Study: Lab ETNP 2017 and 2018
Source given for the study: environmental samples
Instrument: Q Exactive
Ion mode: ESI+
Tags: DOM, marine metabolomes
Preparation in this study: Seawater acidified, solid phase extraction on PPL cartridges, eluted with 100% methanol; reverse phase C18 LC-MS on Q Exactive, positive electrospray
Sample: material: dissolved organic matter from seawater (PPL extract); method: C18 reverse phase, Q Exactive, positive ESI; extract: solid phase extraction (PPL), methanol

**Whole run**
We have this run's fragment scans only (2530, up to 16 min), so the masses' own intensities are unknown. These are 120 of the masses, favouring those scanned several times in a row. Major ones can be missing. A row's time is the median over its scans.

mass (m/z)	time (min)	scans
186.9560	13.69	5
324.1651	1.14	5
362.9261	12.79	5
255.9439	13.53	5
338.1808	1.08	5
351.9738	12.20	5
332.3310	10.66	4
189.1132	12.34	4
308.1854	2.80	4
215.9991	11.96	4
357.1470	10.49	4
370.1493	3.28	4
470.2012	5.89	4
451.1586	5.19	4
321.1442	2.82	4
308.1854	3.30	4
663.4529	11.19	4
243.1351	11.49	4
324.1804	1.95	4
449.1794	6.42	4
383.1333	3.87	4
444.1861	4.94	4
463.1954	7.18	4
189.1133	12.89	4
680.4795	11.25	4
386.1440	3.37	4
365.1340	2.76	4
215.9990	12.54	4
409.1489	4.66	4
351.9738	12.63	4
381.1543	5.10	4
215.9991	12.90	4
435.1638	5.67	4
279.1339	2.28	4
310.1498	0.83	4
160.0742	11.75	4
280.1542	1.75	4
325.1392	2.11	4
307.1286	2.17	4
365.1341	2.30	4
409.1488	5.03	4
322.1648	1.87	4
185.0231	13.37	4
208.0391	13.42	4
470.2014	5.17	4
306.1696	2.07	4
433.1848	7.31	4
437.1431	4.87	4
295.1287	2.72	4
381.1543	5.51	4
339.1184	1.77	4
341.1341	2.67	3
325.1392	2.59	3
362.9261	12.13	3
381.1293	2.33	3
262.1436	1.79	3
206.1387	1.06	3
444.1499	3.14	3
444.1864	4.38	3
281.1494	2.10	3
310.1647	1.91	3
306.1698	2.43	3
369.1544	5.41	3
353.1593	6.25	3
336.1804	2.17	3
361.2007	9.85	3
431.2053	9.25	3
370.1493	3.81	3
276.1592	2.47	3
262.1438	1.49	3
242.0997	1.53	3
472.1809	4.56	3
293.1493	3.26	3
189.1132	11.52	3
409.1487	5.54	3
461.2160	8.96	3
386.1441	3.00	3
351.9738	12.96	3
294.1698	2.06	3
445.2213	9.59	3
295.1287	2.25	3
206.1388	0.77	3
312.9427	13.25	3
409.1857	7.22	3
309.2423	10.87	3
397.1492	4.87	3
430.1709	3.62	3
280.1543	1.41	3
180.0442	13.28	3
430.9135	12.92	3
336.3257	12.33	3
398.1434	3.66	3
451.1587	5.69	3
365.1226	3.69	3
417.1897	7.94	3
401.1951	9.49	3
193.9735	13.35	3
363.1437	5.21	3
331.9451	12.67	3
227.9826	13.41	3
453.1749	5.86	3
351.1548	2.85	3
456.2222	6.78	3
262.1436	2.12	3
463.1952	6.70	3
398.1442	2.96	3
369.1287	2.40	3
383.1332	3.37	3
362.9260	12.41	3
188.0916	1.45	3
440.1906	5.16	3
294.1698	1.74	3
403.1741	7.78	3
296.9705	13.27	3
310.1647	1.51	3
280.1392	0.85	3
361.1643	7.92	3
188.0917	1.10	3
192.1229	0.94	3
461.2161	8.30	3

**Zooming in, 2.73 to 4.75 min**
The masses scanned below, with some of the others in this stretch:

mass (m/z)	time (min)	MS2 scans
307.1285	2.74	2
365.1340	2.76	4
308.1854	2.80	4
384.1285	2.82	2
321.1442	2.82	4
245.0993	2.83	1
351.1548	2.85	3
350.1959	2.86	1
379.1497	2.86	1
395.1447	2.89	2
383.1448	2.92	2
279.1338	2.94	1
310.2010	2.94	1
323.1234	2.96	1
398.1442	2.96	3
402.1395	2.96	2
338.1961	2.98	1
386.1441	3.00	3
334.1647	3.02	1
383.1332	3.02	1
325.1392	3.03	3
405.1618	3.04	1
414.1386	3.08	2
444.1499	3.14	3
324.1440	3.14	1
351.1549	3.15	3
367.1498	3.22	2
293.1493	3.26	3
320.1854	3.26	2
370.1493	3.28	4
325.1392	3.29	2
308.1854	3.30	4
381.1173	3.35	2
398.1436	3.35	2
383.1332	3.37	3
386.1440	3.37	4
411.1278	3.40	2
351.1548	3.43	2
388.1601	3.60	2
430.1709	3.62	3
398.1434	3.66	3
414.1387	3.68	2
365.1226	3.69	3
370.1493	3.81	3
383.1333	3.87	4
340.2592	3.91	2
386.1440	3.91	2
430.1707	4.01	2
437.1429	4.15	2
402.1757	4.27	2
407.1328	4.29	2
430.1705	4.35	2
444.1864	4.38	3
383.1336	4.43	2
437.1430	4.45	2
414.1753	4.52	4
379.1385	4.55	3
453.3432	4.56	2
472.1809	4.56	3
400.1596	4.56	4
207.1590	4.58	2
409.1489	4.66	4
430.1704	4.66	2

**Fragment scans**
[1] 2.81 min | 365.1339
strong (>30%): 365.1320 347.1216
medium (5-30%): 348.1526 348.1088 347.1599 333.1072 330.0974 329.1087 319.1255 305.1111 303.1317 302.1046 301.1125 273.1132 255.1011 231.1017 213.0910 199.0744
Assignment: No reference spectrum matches. Formula: undetermined. Losses from the precursor: CH4O to 333.1072, H2O + NH3 to 330.0974.

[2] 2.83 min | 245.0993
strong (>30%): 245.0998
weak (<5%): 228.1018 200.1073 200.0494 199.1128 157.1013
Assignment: Composition C9H18NaO6+; not identified further. This ion alone may not settle the call.

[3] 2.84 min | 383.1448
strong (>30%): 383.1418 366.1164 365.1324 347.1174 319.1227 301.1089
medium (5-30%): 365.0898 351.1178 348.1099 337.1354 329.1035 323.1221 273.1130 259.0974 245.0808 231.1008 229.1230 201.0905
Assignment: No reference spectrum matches. Formula: undetermined. Losses from the precursor: CH4O to 351.1178.

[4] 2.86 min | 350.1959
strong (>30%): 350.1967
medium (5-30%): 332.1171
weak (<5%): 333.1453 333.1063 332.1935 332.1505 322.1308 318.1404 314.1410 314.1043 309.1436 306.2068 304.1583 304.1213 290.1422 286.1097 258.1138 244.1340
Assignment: Likely metal adduct ion.

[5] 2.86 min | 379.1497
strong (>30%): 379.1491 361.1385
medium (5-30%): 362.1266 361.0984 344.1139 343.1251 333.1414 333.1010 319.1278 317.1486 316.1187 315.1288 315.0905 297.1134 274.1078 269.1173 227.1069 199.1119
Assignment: Best ion formula, uncertain: C18H23N2O7+. The call may need more than this one scan.
Annotated peaks: 379.1491 C18H23N2O7+ (precursor); 361.1385 C18H21N2O6+ (loss of H2O); 344.1139 C18H18NO6+ (loss of H2O + NH3); 319.1278 C16H19N2O5+ (loss of C2H4O2); 317.1486 C17H21N2O4+ (loss of CH2O3); 316.1187 C17H18NO5+ (loss of CH5NO2); 274.1078 C15H16NO4+ (loss of C3H7NO3); 269.1173 C17H17O3+ (loss of CH6N2O4); 227.1069 C15H15O2+ (loss of C3H8N2O5); 199.1119 C14H15O+ (loss of C4H8N2O6)

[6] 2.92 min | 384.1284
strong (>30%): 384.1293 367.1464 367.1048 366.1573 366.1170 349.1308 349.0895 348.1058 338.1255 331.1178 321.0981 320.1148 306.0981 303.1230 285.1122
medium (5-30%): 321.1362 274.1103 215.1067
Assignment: Best ion formula, uncertain: C17H22NO9+.

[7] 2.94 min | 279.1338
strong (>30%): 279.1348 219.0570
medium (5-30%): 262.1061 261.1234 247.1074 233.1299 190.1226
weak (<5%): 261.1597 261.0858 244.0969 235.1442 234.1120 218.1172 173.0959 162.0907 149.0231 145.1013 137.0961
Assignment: Best ion formula, uncertain: C14H19N2O4+. This scan alone may not settle the call.

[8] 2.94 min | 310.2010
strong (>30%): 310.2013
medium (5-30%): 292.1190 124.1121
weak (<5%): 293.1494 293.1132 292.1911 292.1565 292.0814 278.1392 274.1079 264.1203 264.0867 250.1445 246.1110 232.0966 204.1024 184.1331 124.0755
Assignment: Best ion formula, uncertain: C17H28NO4+. This scan alone may not settle the call.

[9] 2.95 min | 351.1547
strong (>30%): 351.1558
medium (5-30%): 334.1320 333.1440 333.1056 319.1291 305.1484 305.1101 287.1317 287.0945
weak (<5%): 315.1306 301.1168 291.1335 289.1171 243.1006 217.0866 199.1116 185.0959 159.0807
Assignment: Best ion formula, uncertain: C17H23N2O6+.
Annotated peaks: 351.1558 C17H23N2O6+ (precursor); 333.1440 C17H21N2O5+ (loss of H2O); 319.1291 C16H19N2O5+ (loss of CH4O); 305.1484 C16H21N2O4+ (loss of CH2O2); 291.1335 C15H19N2O4+ (loss of C2H4O2); 243.1006 C15H15O3+ (loss of C2H8N2O3); 217.0866 C13H13O3+ (loss of C4H10N2O3); 199.1116 C14H15O+ (loss of C3H8N2O5); 185.0959 C13H13O+ (loss of C4H10N2O5); 159.0807 C11H11O+ (loss of C6H12N2O5)

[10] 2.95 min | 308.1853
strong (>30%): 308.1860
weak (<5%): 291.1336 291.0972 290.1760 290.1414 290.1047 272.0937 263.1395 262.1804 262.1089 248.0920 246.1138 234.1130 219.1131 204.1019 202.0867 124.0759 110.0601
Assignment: Composition C17H26NO4+; not identified further. This scan alone may not settle the call.

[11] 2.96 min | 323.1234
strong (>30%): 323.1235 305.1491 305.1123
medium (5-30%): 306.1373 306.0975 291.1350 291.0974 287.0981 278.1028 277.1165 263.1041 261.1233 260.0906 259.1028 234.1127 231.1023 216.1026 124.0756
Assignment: Likely formula C15H18N2O6 ([M+H]+, ion C15H19N2O6+).
Annotated peaks: 323.1235 C15H19N2O6+ (precursor); 306.0975 C15H16NO6+ (loss of NH3); 305.1123 C15H17N2O5+ (loss of H2O); 291.0974 C14H15N2O5+ (loss of CH4O); 278.1028 C14H16NO5+ (loss of CH3NO); 261.1233 C14H17N2O3+ (loss of CH2O3); 234.1127 C13H16NO3+ (loss of C2H3NO3); 231.1023 C14H15O3+ (loss of CH4N2O3); 216.1026 C13H14NO2+ (loss of C2H5NO4); 124.0756 C7H10NO+ (loss of C8H9NO5)

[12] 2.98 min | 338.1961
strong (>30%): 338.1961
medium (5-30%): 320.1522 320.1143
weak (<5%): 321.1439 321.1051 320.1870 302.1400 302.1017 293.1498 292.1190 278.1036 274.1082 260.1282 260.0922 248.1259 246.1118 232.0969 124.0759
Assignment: Best ion formula, uncertain: C18H28NO5+. This ion alone may not settle the call.

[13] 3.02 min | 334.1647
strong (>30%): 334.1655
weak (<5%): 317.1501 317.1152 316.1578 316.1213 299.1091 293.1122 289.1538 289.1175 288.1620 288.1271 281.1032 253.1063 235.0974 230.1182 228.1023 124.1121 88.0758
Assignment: Best ion formula, uncertain: C18H24NO5+. This scan alone may not settle the call.

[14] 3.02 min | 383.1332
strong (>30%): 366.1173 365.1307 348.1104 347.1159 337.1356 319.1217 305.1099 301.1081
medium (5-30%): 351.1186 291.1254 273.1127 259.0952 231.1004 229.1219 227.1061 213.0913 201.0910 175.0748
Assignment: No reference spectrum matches. Formula: undetermined.

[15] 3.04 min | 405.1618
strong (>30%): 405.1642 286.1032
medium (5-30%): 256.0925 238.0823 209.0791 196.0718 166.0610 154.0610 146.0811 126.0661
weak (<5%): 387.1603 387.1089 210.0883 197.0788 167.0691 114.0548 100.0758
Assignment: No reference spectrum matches. Candidate ion formulas, none certain: C15H25N4O9+ 0.45. Small ions: 154.0610 C6H8N3O2+, 146.0811 C6H12NO3+, 126.0661 C5H8N3O+, 100.0758 C5H10NO+.

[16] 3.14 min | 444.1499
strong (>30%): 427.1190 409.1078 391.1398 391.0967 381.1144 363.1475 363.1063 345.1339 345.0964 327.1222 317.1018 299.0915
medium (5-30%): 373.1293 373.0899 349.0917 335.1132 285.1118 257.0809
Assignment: Likely formula C19H22O11 ([M+NH4]+, ion C19H26NO11+). This scan alone may not settle the call.
Annotated peaks: 363.1063 C18H19O8+; 349.0917 C17H17O8+; 345.0964 C18H17O7+; 335.1132 C17H19O7+ (loss of C2H7NO4); 317.1018 C17H17O6+; 299.0915 C17H15O5+; 285.1118 C17H17O4+

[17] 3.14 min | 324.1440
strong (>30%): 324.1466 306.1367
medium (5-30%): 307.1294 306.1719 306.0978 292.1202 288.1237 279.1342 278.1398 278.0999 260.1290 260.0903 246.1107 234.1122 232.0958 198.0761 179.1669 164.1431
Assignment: Best ion formula, uncertain: C16H22NO6+.

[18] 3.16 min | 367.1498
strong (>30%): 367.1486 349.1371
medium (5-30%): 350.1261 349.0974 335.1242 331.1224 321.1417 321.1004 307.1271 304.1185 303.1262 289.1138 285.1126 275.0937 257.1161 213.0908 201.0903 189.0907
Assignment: Composition C17H23N2O7+; not identified further. This scan alone may not settle the call.

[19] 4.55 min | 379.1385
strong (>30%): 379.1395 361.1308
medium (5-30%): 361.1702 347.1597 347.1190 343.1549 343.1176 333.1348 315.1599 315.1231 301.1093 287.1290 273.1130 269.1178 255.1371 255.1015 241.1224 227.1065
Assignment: Composition C19H23O8+; not identified further.
Annotated peaks: 379.1395 C19H23O8+ (precursor); 343.1176 C19H19O6+ (loss of 2 H2O); 315.1231 C18H19O5+ (loss of CH2O2 + H2O); 273.1130 C16H17O4+ (loss of C3H6O4); 269.1178 C17H17O3+ (loss of C2H6O5); 255.1371 C17H19O2+ (loss of C2H4O6); 255.1015 C16H15O3+ (loss of C3H8O5); 241.1224 C16H17O2+ (loss of C3H6O6); 227.1065 C15H15O2+ (loss of C4H8O6)

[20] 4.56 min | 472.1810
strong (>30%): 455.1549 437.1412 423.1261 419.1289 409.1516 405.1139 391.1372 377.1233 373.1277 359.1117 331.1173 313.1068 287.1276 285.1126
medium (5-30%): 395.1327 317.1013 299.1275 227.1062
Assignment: Likely formula C21H26O11 ([M+NH4]+, ion C21H30NO11+).
Annotated peaks: 455.1549 C21H27O11+ (loss of NH3); 395.1327 C19H23O9+ (loss of C2H7NO2); 377.1233 C19H21O8+; 373.1277 C20H21O7+; 359.1117 C19H19O7+; 331.1173 C18H19O6+; 313.1068 C18H17O5+; 299.1275 C18H19O4+; 287.1276 C17H19O4+ (loss of C4H11NO7); 227.1062 C15H15O2+

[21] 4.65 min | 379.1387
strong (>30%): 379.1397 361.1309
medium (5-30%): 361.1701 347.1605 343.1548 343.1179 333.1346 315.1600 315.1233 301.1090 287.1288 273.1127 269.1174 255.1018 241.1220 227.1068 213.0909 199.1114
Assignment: Composition C19H23O8+; not identified further.
Annotated peaks: 379.1397 C19H23O8+ (precursor); 343.1179 C19H19O6+ (loss of 2 H2O); 315.1233 C18H19O5+ (loss of CH2O2 + H2O); 287.1288 C17H19O4+ (loss of C2H4O4); 273.1127 C16H17O4+ (loss of C3H6O4); 269.1174 C17H17O3+ (loss of C2H6O5); 255.1018 C16H15O3+ (loss of C3H8O5); 241.1220 C16H17O2+ (loss of C3H6O6); 227.1068 C15H15O2+ (loss of C4H8O6); 213.0909 C14H13O2+ (loss of C5H10O6); 199.1114 C14H15O+ (loss of C5H8O7)

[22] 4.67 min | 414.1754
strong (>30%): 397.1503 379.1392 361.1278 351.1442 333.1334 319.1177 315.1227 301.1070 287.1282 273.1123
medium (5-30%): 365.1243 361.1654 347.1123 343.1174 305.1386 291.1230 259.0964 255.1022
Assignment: Likely formula C19H24O9 ([M+NH4]+, ion C19H28NO9+).
Annotated peaks: 397.1503 C19H25O9+ (loss of NH3); 379.1392 C19H23O8+ (loss of H2O + NH3); 365.1243 C18H21O8+; 361.1278 C19H21O7+ (loss of 2 H2O + NH3); 351.1442 C18H23O7+ (loss of CH5NO2); 347.1123 C18H19O7+; 343.1174 C19H19O6+; 333.1334 C18H21O6+; 319.1177 C17H19O6+; 315.1227 C18H19O5+; 305.1386 C17H21O5+ (loss of C2H7NO4); 301.1070 C17H17O5+; 291.1230 C16H19O5+ (loss of C3H9NO4); 287.1282 C17H19O4+; 273.1123 C16H17O4+; 255.1022 C16H15O3+

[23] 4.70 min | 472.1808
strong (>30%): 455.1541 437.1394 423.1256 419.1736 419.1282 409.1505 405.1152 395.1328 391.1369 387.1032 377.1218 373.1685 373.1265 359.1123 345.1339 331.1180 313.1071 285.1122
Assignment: Composition C21H30NO11+; not identified further.
Annotated peaks: 455.1541 C21H27O11+ (loss of NH3); 409.1505 C20H25O9+ (loss of CH5NO2); 395.1328 C19H23O9+ (loss of C2H7NO2); 377.1218 C19H21O8+; 359.1123 C19H19O7+; 345.1339 C19H21O6+; 331.1180 C18H19O6+; 313.1071 C18H17O5+

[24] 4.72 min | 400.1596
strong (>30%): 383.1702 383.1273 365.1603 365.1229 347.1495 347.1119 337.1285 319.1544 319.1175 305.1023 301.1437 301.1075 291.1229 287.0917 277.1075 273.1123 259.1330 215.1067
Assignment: Likely formula C18H22O9 ([M+NH4]+, ion C18H26NO9+).
Annotated peaks: 365.1229 C18H21O8+ (loss of H2O + NH3); 347.1119 C18H19O7+ (loss of 2 H2O + NH3); 337.1285 C17H21O7+ (loss of CH5NO2); 319.1175 C17H19O6+; 305.1023 C16H17O6+; 301.1075 C17H17O5+; 291.1229 C16H19O5+ (loss of C2H7NO4); 287.0917 C16H15O5+; 277.1075 C15H17O5+ (loss of C3H9NO4); 273.1123 C16H17O4+; 259.1330 C16H19O3+ (loss of C2H7NO6); 215.1067 C14H15O2+ (loss of C4H11NO7)

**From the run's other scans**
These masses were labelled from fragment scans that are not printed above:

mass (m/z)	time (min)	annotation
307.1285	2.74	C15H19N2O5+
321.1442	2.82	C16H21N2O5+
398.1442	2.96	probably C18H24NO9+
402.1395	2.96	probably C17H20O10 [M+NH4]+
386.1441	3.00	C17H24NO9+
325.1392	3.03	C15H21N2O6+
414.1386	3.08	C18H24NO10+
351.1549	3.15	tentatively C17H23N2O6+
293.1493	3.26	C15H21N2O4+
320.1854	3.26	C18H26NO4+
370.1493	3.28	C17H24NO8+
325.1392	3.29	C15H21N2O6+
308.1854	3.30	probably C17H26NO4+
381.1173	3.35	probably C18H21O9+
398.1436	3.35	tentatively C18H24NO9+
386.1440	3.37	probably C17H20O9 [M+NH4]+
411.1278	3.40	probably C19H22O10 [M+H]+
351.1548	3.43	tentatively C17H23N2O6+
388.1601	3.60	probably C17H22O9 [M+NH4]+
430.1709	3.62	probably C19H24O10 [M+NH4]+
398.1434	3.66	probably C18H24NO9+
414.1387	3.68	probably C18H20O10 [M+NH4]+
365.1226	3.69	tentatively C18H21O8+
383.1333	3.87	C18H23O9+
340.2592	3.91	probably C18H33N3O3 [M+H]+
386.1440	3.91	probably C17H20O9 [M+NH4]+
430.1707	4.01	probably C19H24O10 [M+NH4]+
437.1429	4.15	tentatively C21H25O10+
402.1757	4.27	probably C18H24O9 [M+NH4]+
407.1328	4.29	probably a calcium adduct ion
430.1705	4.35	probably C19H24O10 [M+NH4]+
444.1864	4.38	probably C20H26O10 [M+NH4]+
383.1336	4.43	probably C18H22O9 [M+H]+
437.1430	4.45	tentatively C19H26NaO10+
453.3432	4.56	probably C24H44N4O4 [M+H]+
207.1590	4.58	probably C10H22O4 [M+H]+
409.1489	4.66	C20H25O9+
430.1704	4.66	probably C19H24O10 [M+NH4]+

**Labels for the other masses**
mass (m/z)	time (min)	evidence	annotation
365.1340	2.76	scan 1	unassigned
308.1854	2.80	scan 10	probably C17H26NO4+
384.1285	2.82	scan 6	tentatively C17H22NO9+
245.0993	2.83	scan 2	probably C9H18NaO6+
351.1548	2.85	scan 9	tentatively C17H23N2O6+
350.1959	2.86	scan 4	probably a metal adduct ion
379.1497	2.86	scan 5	tentatively C18H23N2O7+
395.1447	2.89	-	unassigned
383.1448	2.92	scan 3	unassigned
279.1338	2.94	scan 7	tentatively C14H19N2O4+
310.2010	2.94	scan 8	tentatively C17H28NO4+
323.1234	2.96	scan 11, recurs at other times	probably C15H18N2O6 [M+H]+ (perhaps background, or a peak's tail)
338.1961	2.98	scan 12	tentatively C18H28NO5+
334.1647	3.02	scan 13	tentatively C18H24NO5+
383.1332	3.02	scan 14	unassigned
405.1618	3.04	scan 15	unassigned
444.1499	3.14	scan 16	probably C19H22O11 [M+NH4]+
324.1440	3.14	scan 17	tentatively C16H22NO6+
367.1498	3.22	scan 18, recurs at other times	probably C17H23N2O7+ (perhaps background, or a peak's tail)
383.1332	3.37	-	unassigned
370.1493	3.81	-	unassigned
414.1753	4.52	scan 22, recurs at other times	probably C19H24O9 [M+NH4]+ (perhaps background, or a peak's tail)
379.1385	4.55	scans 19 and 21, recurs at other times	C19H23O8+ (perhaps background, or a peak's tail)
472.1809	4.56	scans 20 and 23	probably C21H26O11 [M+NH4]+
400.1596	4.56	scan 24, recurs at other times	probably C18H22O9 [M+NH4]+ (perhaps background, or a peak's tail)